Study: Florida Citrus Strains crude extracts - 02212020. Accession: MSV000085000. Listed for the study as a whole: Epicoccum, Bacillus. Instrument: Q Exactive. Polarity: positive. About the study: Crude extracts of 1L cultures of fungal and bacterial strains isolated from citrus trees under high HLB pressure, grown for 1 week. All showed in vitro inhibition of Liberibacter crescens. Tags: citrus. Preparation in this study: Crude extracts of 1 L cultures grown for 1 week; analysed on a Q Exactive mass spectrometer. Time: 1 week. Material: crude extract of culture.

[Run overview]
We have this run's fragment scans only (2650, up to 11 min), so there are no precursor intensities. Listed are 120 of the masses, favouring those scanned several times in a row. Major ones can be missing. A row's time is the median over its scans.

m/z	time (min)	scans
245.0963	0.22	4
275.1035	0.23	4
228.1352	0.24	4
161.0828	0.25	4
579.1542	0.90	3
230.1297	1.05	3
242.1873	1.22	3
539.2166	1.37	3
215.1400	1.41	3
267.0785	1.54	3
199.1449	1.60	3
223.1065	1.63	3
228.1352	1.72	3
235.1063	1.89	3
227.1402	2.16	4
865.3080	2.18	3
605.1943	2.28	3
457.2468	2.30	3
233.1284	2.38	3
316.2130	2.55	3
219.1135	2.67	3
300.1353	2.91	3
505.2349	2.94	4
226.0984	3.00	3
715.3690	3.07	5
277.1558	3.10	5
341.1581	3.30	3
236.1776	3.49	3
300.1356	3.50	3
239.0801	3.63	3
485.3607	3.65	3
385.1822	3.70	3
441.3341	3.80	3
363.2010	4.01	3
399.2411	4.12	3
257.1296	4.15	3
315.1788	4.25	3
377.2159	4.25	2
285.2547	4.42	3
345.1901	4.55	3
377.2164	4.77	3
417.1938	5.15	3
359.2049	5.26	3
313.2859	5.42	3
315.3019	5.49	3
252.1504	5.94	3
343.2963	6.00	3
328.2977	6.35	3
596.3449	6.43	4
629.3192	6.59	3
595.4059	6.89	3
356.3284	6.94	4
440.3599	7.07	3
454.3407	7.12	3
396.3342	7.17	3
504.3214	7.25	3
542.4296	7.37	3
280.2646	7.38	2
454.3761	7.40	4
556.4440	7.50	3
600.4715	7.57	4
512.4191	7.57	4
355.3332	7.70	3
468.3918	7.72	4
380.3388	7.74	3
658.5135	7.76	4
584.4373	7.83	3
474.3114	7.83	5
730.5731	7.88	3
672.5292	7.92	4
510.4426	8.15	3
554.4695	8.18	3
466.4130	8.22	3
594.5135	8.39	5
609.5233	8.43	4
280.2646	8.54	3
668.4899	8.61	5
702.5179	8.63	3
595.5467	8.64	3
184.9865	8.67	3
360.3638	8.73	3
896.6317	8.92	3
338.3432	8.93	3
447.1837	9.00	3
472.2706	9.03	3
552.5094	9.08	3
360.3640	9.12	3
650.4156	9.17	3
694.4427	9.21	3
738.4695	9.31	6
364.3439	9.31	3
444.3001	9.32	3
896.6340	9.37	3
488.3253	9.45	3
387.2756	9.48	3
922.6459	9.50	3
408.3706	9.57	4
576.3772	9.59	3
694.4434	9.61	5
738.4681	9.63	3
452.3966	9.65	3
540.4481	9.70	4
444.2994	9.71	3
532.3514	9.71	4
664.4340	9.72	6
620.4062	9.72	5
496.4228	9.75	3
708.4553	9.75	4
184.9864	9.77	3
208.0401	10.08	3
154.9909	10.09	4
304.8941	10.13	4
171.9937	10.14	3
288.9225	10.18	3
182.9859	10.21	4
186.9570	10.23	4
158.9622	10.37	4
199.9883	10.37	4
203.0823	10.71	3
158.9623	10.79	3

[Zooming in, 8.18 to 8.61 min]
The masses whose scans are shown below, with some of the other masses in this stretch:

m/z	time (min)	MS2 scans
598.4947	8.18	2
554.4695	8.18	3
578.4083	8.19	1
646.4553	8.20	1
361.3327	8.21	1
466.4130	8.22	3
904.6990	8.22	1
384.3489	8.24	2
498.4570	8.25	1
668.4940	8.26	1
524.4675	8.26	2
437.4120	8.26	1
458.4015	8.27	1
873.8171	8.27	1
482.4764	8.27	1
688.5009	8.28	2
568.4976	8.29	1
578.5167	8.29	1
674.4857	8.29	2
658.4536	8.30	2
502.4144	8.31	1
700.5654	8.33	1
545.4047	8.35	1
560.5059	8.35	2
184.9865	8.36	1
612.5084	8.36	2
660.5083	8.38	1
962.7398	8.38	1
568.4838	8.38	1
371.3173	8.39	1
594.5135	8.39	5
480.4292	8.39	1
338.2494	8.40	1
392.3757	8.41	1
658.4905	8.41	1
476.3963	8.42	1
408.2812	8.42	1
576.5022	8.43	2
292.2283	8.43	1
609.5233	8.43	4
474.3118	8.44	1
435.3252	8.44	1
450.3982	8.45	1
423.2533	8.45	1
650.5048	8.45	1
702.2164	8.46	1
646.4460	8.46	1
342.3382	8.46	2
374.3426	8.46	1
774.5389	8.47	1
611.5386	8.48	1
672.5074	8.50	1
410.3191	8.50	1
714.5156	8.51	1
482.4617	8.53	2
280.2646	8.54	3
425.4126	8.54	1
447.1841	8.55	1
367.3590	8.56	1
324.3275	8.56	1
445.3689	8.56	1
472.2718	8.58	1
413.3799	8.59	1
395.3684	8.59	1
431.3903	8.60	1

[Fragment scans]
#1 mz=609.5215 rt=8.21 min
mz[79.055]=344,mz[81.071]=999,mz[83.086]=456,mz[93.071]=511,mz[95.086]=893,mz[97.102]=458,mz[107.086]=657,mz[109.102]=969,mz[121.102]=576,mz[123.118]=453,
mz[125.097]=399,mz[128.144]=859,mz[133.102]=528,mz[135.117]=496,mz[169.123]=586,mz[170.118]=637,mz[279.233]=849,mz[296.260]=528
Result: Tentative composition C36H69N2O5+. Another ion of the same compound would help confirm this. (p = 0.86).
Peaks: 79.055: C6H7+; 81.071: C6H9+; 83.086: C6H11+; 93.071: C7H9+; 95.086: C7H11+; 97.102: C7H13+; 107.086: C8H11+; 109.102: C8H13+; 121.102: C9H13+; 123.118: C9H15+; 125.097: C8H13O+; 128.144: C8H18N+; 133.102: C10H13+; 135.117: C10H15+; 169.123: C10H17O2+; 170.118: C9H16NO2+; 279.233: C18H31O2+; 296.260: C18H34NO2+

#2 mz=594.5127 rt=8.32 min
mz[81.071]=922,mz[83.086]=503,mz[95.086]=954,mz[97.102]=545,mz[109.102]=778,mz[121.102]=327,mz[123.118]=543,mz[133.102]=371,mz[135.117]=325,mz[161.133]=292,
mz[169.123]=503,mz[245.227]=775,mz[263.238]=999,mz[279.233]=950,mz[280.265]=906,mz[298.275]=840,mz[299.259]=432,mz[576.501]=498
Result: Tentative composition C36H68NO5+. (p = 0.78).
Peaks: 81.071: C6H9+; 83.086: C6H11+; 95.086: C7H11+; 97.102: C7H13+; 109.102: C8H13+; 121.102: C9H13+; 123.118: C9H15+; 133.102: C10H13+; 135.117: C10H15+; 161.133: C12H17+; 169.123: C10H17O2+; 245.227: C18H29+; 263.238: C18H31O+; 279.233: C18H31O2+; 280.265: C18H34NO+; 298.275: C18H36NO2+; 299.259: C18H35O3+; 576.501: C36H66NO4+ (H2O lost)

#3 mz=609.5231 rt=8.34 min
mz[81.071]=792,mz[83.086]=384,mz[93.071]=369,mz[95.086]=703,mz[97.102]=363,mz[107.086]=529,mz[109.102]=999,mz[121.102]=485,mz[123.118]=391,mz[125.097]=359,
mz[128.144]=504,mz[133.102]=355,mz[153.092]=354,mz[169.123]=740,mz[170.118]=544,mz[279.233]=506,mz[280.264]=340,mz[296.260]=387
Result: Tentative composition C36H69N2O5+. Another ion of the same compound would help confirm this. (p = 0.88).
Peaks: 81.071: C6H9+; 83.086: C6H11+; 93.071: C7H9+; 95.086: C7H11+; 97.102: C7H13+; 107.086: C8H11+; 109.102: C8H13+; 121.102: C9H13+; 123.118: C9H15+; 125.097: C8H13O+; 128.144: C8H18N+; 133.102: C10H13+; 153.092: C9H13O2+; 169.123: C10H17O2+; 170.118: C9H16NO2+; 279.233: C18H31O2+; 280.264: C18H34NO+; 296.260: C18H34NO2+

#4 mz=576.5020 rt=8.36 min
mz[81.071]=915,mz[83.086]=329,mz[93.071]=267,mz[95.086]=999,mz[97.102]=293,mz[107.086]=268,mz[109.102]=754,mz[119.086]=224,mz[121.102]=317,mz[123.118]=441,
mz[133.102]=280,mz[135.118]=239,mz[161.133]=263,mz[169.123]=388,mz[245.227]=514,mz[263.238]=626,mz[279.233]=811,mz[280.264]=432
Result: Tentative composition C36H66NO4+. (p = 0.56).
Peaks: 81.071: C6H9+; 83.086: C6H11+; 93.071: C7H9+; 95.086: C7H11+; 97.102: C7H13+; 107.086: C8H11+; 109.102: C8H13+; 119.086: C9H11+; 121.102: C9H13+; 123.118: C9H15+; 133.102: C10H13+; 135.118: C10H15+; 161.133: C12H17+; 169.123: C10H17O2+; 245.227: C18H29+; 263.238: C18H31O+; 279.233: C18H31O2+; 280.264: C18H34NO+

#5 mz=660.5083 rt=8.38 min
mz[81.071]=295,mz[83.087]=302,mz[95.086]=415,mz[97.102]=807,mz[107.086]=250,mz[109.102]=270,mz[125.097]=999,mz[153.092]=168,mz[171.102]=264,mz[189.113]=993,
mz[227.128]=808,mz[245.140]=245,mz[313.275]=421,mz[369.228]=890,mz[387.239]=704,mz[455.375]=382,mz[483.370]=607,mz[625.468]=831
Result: Tentative composition C36H70NO9+.
Peaks: 81.071: C6H9+; 83.087: C6H11+; 95.086: C7H11+; 97.102: C7H13+; 107.086: C8H11+; 109.102: C8H13+; 125.097: C8H13O+; 153.092: C9H13O2+; 171.102: C9H15O3+; 189.113: C9H17O4+; 227.128: C12H19O4+; 245.140: C12H21O5+; 313.275: C19H37O3+; 387.239: C20H35O7+; 455.375: C27H51O5+; 483.370: C28H51O6+; 625.468: C36H65O8+ (H2O + NH3 lost)

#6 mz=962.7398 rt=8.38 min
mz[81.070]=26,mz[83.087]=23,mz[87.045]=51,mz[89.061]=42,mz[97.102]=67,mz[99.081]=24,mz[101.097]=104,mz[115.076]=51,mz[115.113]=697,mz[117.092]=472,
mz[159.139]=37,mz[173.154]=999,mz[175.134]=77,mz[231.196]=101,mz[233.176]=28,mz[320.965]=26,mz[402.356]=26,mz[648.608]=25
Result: Tentative composition C49H104NO16+. (p = 0.50).
Peaks: 87.045: C4H7O2+; 89.061: C4H9O2+; 97.102: C7H13+; 101.097: C6H13O+; 115.076: C6H11O2+; 115.113: C7H15O+; 117.092: C6H13O2+; 173.154: C10H21O2+; 175.134: C9H19O3+; 231.196: C13H27O3+
Ranked candidates for C49H100O16 [M+NH4]+: 0.13 CCCCOCC(C)OCC(C)OCC(C)OCC(C)OCC(C)OCC(C)OCC(C)OCC(C)OCC(C)OCC(C)OCC(C)OCC(C)OCC(C)OCC(C)OCC(C)O (in silico); 0.87 none of these

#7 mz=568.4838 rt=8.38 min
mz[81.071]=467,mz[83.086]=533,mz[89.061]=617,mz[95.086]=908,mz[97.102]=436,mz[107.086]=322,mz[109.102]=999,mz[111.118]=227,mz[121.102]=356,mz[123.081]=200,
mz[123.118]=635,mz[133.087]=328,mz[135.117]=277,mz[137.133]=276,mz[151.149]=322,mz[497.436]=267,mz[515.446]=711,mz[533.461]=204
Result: Fragments with one fitting formula: 151.149 C11H19+, 137.133 C10H17+, 135.117 C10H15+, 133.087 C6H13O3+, 123.118 C9H15+, 123.081 C8H11O+, 121.102 C9H13+, 111.118 C8H15+, 109.102 C8H13+, 107.086 C8H11+, 97.102 C7H13+, 95.086 C7H11+, 89.061 C4H9O2+, 83.086 C6H11+, 81.071 C6H9+. Possible markers: 133.087 (polyethylene glycol unit), 89.061 (polyethylene glycol unit).

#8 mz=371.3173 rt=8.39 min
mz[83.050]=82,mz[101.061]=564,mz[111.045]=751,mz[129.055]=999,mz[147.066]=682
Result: Neutral formula C22H42O4 ([M+H]+); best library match Di(2-ethylhexyl) adipate, SMILES CCCCC(CC)COC(=O)CCCCC(=O)OCC(CC)CCCC. Compound class: Lipids and lipid-like molecules / Fatty Acyls.
Peaks: 83.050: C5H7O+; 101.061: C5H9O2+; 111.045: C6H7O2+; 129.055: C6H9O3+; 147.066: C6H11O4+

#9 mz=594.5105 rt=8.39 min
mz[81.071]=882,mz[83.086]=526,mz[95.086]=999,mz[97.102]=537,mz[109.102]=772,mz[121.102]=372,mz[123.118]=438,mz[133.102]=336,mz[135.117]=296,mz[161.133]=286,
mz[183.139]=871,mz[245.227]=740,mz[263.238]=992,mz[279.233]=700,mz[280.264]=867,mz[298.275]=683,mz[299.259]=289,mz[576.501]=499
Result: Tentative composition C36H68NO5+. (p = 0.78).
Peaks: 81.071: C6H9+; 83.086: C6H11+; 95.086: C7H11+; 97.102: C7H13+; 109.102: C8H13+; 121.102: C9H13+; 123.118: C9H15+; 133.102: C10H13+; 135.117: C10H15+; 161.133: C12H17+; 183.139: C11H19O2+; 245.227: C18H29+; 263.238: C18H31O+; 279.233: C18H31O2+; 280.264: C18H34NO+; 298.275: C18H36NO2+; 299.259: C18H35O3+; 576.501: C36H66NO4+ (H2O lost)

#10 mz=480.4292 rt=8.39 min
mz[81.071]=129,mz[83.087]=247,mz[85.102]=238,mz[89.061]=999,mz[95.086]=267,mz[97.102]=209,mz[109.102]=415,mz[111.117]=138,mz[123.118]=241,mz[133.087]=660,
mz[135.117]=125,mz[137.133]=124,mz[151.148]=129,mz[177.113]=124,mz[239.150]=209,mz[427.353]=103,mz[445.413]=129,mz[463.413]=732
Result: Tentative composition C26H58NO6+. This scan alone may not settle the call. (p = 0.65).
Peaks: 81.071: C6H9+; 83.087: C6H11+; 85.102: C6H13+; 95.086: C7H11+; 97.102: C7H13+; 109.102: C8H13+; 111.117: C8H15+; 123.118: C9H15+; 135.117: C10H15+; 137.133: C10H17+; 151.148: C11H19+; 239.150: C10H23O6+
Ranked candidates for C26H54O6 [M+NH4]+: 0.42 2-[2-[2-[2-(2-hexadecoxyethoxy)ethoxy]ethoxy]ethoxy]ethanol, CCCCCCCCCCCCCCCCOCCOCCOCCOCCOCCO; 0.58 none of these

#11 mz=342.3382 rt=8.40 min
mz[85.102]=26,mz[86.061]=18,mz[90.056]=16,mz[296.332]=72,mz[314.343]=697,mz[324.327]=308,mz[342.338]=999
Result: Likely formula C21H43NO2 ([M+H]+, ion C21H44NO2+). (p = 0.89).
Peaks: 296.332: C20H42N+ (CH2O2 lost); 314.343: C20H44NO+ (CO lost); 324.327: C21H42NO+ (H2O lost); 342.338: precursor

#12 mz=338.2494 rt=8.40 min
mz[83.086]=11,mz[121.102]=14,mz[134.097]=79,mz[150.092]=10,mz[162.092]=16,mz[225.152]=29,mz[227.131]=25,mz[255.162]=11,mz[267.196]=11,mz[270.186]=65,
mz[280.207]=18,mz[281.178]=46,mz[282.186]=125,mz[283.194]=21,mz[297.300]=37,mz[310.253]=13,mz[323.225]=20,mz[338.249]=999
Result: Likely formula C23H31NO ([M+H]+, ion C23H32NO+). (p = 0.84).
Peaks: 83.086: C6H11+; 121.102: C9H13+; 134.097: C9H12N+; 150.092: C9H12NO+; 162.092: C10H12NO+; 225.152: C16H19N+•; 227.131: C15H17NO+•; 270.186: C18H24NO+ (C5H8 lost); 280.207: C20H26N+ (C3H6O lost); 281.178: C19H23NO+•; 282.186: C19H24NO+ (C4H8 lost); 283.194: C19H25NO+•; 323.225: C22H29NO+•; 338.249: precursor
Ranked candidates: 0.07 CC1=CC(=CC=C2C=C(C(C)(C)C)C(=O)C(C(C)(C)C)=C2)C=CN1C as [M+H]+; 0.05 C[N+](C)=C1C=CC(=CC=C2C=C(C(C)(C)C)OC(C(C)(C)C)=C2)C=C1 as [M]+; 0.05 CN(C)c1ccc(C=C2C=C(C(C)(C)C)C(=O)C(C(C)(C)C)=C2)cc1 as [M+H]+; 0.83 none of these

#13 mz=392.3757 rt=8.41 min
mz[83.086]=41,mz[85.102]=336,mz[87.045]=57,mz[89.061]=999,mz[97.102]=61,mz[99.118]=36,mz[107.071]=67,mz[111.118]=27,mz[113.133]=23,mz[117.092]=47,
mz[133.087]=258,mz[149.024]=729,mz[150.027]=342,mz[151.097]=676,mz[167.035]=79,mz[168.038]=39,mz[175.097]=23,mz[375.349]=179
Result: Likely formula C22H46O4 ([M+NH4]+, ion C22H50NO4+). (p = 0.92).
Peaks: 83.086: C6H11+; 85.102: C6H13+; 87.045: C4H7O2+; 97.102: C7H13+; 107.071: C4H11O3+; 117.092: C6H13O2+; 151.097: C6H15O4+; 375.349: C22H47O4+ (NH3 lost)
Ranked candidates for C22H46O4 [M+NH4]+: 0.52 2-[2-(2-hexadecoxyethoxy)ethoxy]ethanol, CCCCCCCCCCCCCCCCOCCOCCOCCO; 0.04 2-[2-[2-(2-hexyldecoxy)ethoxy]ethoxy]ethanol, CCCCCCCCC(CCCCCC)COCCOCCOCCO; 0.03 CC(C)CCCCCCCCCCCCCOCCOCCOCCO (in silico); 0.41 none of these

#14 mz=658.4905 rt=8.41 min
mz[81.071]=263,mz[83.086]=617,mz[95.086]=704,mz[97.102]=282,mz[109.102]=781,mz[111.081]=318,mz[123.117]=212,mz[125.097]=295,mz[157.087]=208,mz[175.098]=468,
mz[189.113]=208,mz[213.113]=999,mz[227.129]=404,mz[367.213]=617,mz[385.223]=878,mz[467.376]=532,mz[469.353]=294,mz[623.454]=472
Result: Tentative composition C36H68NO9+.
Peaks: 81.071: C6H9+; 83.086: C6H11+; 95.086: C7H11+; 97.102: C7H13+; 109.102: C8H13+; 111.081: C7H11O+; 123.117: C9H15+; 125.097: C8H13O+; 157.087: C8H13O3+; 175.098: C8H15O4+; 189.113: C9H17O4+; 213.113: C11H17O4+; 227.129: C12H19O4+; 385.223: C20H33O7+; 467.376: C28H51O5+; 469.353: C27H49O6+; 623.454: C36H63O8+ (H2O + NH3 lost)

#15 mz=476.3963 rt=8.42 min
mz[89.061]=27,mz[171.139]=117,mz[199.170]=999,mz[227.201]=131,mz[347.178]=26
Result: Tentative composition C26H54NO6+. (p = 0.86).
Peaks: 171.139: C10H19O2+; 199.170: C12H23O2+; 227.201: C14H27O2+

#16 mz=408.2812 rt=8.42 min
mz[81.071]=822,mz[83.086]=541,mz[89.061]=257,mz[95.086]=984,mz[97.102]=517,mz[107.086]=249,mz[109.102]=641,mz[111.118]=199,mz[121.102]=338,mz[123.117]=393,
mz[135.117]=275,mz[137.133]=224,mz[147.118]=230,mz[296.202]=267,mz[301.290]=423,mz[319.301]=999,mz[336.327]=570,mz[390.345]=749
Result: Fragments with one fitting formula: 147.118 C11H15+, 137.133 C10H17+, 135.117 C10H15+, 123.117 C9H15+, 121.102 C9H13+, 111.118 C8H15+, 109.102 C8H13+, 107.086 C8H11+, 97.102 C7H13+, 95.086 C7H11+, 89.061 C4H9O2+, 83.086 C6H11+, 81.071 C6H9+. Possible markers: 89.061 (polyethylene glycol unit).

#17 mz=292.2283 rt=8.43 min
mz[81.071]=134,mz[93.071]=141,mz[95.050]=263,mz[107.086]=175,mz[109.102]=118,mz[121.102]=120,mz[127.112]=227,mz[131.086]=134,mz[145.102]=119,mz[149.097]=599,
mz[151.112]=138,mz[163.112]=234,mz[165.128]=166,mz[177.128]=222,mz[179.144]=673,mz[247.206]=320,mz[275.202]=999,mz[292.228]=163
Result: Ion formula C18H30NO2+; adduct and structure open. (p = 0.97).
Peaks: 81.071: C6H9+; 93.071: C7H9+; 95.050: C6H7O+; 107.086: C8H11+; 109.102: C8H13+; 121.102: C9H13+; 127.112: C8H15O+; 131.086: C10H11+; 145.102: C11H13+; 149.097: C10H13O+; 151.112: C10H15O+; 163.112: C11H15O+; 165.128: C11H17O+; 177.128: C12H17O+; 179.144: C12H19O+; 247.206: C17H27O+ (CH3NO lost); 275.202: C18H27O2+ (NH3 lost); 292.228: precursor

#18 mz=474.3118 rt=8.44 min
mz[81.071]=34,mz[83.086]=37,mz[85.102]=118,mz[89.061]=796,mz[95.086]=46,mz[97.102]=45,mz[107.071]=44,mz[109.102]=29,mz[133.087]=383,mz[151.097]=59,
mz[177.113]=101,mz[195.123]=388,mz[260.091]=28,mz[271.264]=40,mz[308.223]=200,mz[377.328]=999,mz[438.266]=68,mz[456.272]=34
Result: Ion formula C21H48NO8S+; adduct and structure open. (p = 0.98). Likely class: Organic sulfuric acids and derivatives.
Peaks: 85.102: C6H13+; 89.061: C4H9O2+; 95.086: C7H11+; 97.102: C7H13+; 107.071: C4H11O3+; 133.087: C6H13O3+; 151.097: C6H15O4+; 177.113: C8H17O4+; 195.123: C8H19O5+; 308.223: C18H30NO3+; 377.328: C21H45O5+ (H3NO3S lost)

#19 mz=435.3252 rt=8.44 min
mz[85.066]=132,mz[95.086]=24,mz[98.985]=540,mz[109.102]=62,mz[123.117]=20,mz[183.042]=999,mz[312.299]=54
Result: Tentative composition C28H44NaO2+. Another ion of the same compound would help confirm this. (p = 0.53).
Peaks: 85.066: C5H9O+; 109.102: C8H13+; 183.042: C10H8NaO2+

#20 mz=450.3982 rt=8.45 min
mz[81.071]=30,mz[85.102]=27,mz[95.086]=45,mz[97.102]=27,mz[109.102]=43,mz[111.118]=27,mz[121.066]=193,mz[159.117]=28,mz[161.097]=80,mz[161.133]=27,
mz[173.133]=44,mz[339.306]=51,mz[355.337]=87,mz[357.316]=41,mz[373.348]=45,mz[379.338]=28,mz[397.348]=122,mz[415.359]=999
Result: Likely formula C28H48O3 ([M+NH4]+, ion C28H52NO3+). (p = 0.97).
Peaks: 95.086: C7H11+; 109.102: C8H13+; 121.066: C8H9O+; 161.097: C11H13O+; 173.133: C13H17+; 339.306: C25H39+; 355.337: C26H43+; 357.316: C25H41O+; 373.348: C26H45O+ (C2H7NO2 lost); 397.348: C28H45O+ (2 H2O + NH3 lost); 415.359: C28H47O2+ (H2O + NH3 lost)

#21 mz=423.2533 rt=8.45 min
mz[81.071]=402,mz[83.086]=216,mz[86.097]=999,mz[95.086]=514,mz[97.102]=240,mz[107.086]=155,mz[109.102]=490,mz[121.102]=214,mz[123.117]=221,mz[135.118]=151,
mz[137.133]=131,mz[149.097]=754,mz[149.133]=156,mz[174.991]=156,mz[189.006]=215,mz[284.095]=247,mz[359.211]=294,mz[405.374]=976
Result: Fragments with one fitting formula: 149.133 C11H17+, 149.097 C10H13O+, 137.133 C10H17+, 135.118 C10H15+, 123.117 C9H15+, 121.102 C9H13+, 109.102 C8H13+, 107.086 C8H11+, 97.102 C7H13+, 95.086 C7H11+, 86.097 C5H12N+, 83.086 C6H11+, 81.071 C6H9+. Possible markers: 86.097 (leucine or isoleucine immonium).

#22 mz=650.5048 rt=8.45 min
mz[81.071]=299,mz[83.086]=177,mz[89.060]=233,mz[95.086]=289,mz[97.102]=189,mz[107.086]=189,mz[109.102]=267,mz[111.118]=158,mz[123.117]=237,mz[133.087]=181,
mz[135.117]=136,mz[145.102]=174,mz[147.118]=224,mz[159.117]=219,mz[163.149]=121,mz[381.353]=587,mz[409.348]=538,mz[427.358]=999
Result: Fragments with one fitting formula: 163.149 C12H19+, 159.117 C12H15+, 147.118 C11H15+, 145.102 C11H13+, 135.117 C10H15+, 133.087 C6H13O3+, 123.117 C9H15+, 111.118 C8H15+, 109.102 C8H13+, 107.086 C8H11+, 97.102 C7H13+, 95.086 C7H11+, 89.060 C4H9O2+, 83.086 C6H11+, 81.071 C6H9+. Possible markers: 133.087 (polyethylene glycol unit), 89.060 (polyethylene glycol unit).

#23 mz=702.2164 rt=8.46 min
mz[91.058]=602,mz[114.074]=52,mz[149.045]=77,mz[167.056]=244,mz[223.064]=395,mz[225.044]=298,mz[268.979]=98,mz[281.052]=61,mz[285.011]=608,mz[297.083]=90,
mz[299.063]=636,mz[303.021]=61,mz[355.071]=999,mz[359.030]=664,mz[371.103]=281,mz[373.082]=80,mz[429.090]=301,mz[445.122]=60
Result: Reads as siloxane background ion. (p = 0.95)

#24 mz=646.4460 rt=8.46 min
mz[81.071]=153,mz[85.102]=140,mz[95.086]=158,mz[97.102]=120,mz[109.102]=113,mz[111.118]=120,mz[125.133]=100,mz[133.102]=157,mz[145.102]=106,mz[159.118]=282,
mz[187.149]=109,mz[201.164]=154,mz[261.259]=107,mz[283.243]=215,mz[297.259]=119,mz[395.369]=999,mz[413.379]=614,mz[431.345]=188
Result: Candidate ion formulas, none certain: C34H65NO8P+, score 0.71. Top candidate: [M+H]+ of C34H64NO8P. Assuming C34H65NO8P+: assigned product ions: 413.379 C29H49O+, 297.259 C22H33+, 283.243 C21H31+, 261.259 C19H33+, 201.164 C15H21+, 187.149 C14H19+, 159.118 C12H15+, 145.102 C11H13+, 133.102 C10H13+, 125.133 C9H17+, 111.118 C8H15+, 109.102 C8H13+, 97.102 C7H13+, 95.086 C7H11+, 85.102 C6H13+, 81.071 C6H9+.

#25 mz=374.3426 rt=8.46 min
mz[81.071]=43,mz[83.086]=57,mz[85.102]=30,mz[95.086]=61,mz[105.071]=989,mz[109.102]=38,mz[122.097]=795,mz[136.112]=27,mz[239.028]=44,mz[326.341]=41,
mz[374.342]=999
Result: Likely formula C25H43NO ([M+H]+, ion C25H44NO+). (p = 0.97). Likely class: Fatty Acyls.
Peaks: 81.071: C6H9+; 83.086: C6H11+; 95.086: C7H11+; 105.071: C8H9+; 122.097: C8H12N+; 374.342: precursor

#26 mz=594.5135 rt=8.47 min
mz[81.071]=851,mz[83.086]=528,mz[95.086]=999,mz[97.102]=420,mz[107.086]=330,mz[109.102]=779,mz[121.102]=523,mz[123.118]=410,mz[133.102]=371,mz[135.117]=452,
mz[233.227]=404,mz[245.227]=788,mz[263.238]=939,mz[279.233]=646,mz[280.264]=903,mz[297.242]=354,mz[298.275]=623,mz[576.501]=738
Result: Tentative composition C36H68NO5+. (p = 0.78).
Peaks: 81.071: C6H9+; 83.086: C6H11+; 95.086: C7H11+; 97.102: C7H13+; 107.086: C8H11+; 109.102: C8H13+; 121.102: C9H13+; 123.118: C9H15+; 133.102: C10H13+; 135.117: C10H15+; 233.227: C17H29+; 245.227: C18H29+; 263.238: C18H31O+; 279.233: C18H31O2+; 280.264: C18H34NO+; 298.275: C18H36NO2+; 576.501: C36H66NO4+ (H2O lost)

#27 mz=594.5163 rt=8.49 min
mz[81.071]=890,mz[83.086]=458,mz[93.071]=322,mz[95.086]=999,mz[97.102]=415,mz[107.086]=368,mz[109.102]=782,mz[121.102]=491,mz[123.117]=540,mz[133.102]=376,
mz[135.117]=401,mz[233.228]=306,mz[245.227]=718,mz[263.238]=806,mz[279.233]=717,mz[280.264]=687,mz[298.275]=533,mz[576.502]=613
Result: Fragments with one fitting formula: 135.117 C10H15+, 133.102 C10H13+, 123.117 C9H15+, 121.102 C9H13+, 109.102 C8H13+, 107.086 C8H11+, 97.102 C7H13+, 95.086 C7H11+, 93.071 C7H9+, 83.086 C6H11+, 81.071 C6H9+.

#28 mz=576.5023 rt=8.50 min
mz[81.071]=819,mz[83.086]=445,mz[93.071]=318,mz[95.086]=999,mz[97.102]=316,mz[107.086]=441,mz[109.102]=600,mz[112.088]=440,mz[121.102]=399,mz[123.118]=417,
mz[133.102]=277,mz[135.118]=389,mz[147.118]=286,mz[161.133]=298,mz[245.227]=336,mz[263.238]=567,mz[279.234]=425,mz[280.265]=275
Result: Tentative composition C36H66NO4+. (p = 0.56).
Peaks: 81.071: C6H9+; 83.086: C6H11+; 93.071: C7H9+; 95.086: C7H11+; 97.102: C7H13+; 107.086: C8H11+; 109.102: C8H13+; 121.102: C9H13+; 123.118: C9H15+; 133.102: C10H13+; 135.118: C10H15+; 147.118: C11H15+; 161.133: C12H17+; 263.238: C18H31O+; 279.234: C18H31O2+; 280.265: C18H34NO+

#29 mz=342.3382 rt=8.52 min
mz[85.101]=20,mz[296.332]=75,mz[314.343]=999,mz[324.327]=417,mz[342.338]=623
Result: Likely formula C21H43NO2 ([M+H]+, ion C21H44NO2+). (p = 0.89).
Peaks: 296.332: C20H42N+ (CH2O2 lost); 314.343: C20H44NO+ (CO lost); 324.327: C21H42NO+ (H2O lost); 342.338: precursor

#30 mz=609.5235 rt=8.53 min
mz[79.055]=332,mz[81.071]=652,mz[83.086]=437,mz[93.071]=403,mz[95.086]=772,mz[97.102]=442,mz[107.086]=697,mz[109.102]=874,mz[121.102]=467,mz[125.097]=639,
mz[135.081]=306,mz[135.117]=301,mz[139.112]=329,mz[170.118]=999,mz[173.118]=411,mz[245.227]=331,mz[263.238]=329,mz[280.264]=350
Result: Candidate ion formulas, none certain: C36H69N2O5+, score 0.50. Assuming C36H69N2O5+: fragments: 280.264 C18H34NO+, 263.238 C18H31O+, 245.227 C18H29+, 173.118 C9H17O3+, 170.118 C9H16NO2+, 139.112 C9H15O+, 135.117 C10H15+, 135.081 C9H11O+, 125.097 C8H13O+, 121.102 C9H13+, 109.102 C8H13+, 107.086 C8H11+, 97.102 C7H13+, 95.086 C7H11+, 93.071 C7H9+, 83.086 C6H11+, 81.071 C6H9+, 79.055 C6H7+.

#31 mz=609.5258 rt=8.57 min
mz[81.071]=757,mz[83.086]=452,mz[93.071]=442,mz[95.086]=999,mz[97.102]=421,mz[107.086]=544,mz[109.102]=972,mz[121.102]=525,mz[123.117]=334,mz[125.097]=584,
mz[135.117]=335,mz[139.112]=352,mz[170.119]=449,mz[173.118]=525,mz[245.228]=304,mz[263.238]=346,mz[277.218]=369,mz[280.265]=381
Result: Fragments with one fitting formula: 173.118 C9H17O3+, 170.119 C9H16NO2+, 139.112 C9H15O+, 135.117 C10H15+, 125.097 C8H13O+, 123.117 C9H15+, 121.102 C9H13+, 109.102 C8H13+, 107.086 C8H11+, 97.102 C7H13+, 95.086 C7H11+, 93.071 C7H9+, 83.086 C6H11+, 81.071 C6H9+.

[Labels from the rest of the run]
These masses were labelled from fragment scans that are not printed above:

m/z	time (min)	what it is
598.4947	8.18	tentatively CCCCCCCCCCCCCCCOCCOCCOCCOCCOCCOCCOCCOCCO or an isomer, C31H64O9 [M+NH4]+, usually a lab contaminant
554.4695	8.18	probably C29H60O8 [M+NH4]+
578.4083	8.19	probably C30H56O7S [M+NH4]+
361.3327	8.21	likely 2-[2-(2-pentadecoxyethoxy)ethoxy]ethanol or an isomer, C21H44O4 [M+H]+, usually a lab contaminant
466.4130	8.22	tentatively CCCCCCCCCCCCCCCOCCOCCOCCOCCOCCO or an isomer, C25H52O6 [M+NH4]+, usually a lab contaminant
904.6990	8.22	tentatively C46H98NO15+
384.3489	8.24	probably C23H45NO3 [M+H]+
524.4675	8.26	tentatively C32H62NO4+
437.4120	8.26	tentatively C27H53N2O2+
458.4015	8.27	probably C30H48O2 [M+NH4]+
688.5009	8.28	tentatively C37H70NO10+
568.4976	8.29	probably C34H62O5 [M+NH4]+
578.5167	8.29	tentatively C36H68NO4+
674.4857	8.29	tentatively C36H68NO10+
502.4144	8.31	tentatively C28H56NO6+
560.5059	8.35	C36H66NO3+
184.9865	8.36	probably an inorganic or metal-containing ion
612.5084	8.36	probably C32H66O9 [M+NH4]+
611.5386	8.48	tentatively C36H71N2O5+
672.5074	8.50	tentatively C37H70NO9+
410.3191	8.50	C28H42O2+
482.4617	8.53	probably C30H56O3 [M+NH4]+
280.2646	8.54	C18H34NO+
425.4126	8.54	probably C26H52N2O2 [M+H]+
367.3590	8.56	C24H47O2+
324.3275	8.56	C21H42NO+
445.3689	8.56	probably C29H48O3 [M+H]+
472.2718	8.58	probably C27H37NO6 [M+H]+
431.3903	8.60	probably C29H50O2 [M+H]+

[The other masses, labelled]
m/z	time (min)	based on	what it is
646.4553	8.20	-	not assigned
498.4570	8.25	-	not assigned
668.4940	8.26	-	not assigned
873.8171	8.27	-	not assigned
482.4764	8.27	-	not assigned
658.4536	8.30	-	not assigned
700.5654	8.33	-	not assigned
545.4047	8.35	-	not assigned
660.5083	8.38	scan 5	tentatively C36H70NO9+
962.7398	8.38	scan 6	tentatively C49H104NO16+
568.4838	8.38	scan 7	not assigned
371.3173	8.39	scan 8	putatively Di(2-ethylhexyl) adipate, C22H42O4 [M+H]+, usually a lab contaminant
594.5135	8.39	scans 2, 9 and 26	tentatively C36H68NO5+
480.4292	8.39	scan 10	tentatively C26H58NO6+
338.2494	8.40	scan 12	probably C23H31NO [M+H]+
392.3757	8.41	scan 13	probably C22H46O4 [M+NH4]+
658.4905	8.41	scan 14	tentatively C36H68NO9+
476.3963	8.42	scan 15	tentatively C26H54NO6+
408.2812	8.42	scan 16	not assigned
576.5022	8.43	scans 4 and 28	tentatively C36H66NO4+
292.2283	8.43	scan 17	C18H30NO2+
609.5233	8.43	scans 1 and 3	tentatively C36H69N2O5+
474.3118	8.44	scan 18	C21H48NO8S+
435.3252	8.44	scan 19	tentatively C28H44NaO2+
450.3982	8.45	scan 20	probably C28H48O3 [M+NH4]+
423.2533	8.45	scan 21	not assigned
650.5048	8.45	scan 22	not assigned
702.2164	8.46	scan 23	probably a siloxane background ion
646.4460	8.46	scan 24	not assigned
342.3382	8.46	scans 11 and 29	probably C21H43NO2 [M+H]+
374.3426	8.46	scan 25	probably C25H43NO [M+H]+
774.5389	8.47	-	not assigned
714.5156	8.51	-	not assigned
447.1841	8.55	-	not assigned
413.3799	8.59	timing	probably [M+H-H2O]+ of the molecule that gives 431.3903 (C29H50O2)
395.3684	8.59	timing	probably [M+H-2H2O]+ of the molecule that gives 431.3903 (C29H50O2)

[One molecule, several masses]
- At 8.60 min, 3 masses probably come from one molecule, C29H50O2: 431.3903 [M+H]+, 413.3799 [M+H-H2O]+ and 395.3684 [M+H-2H2O]+.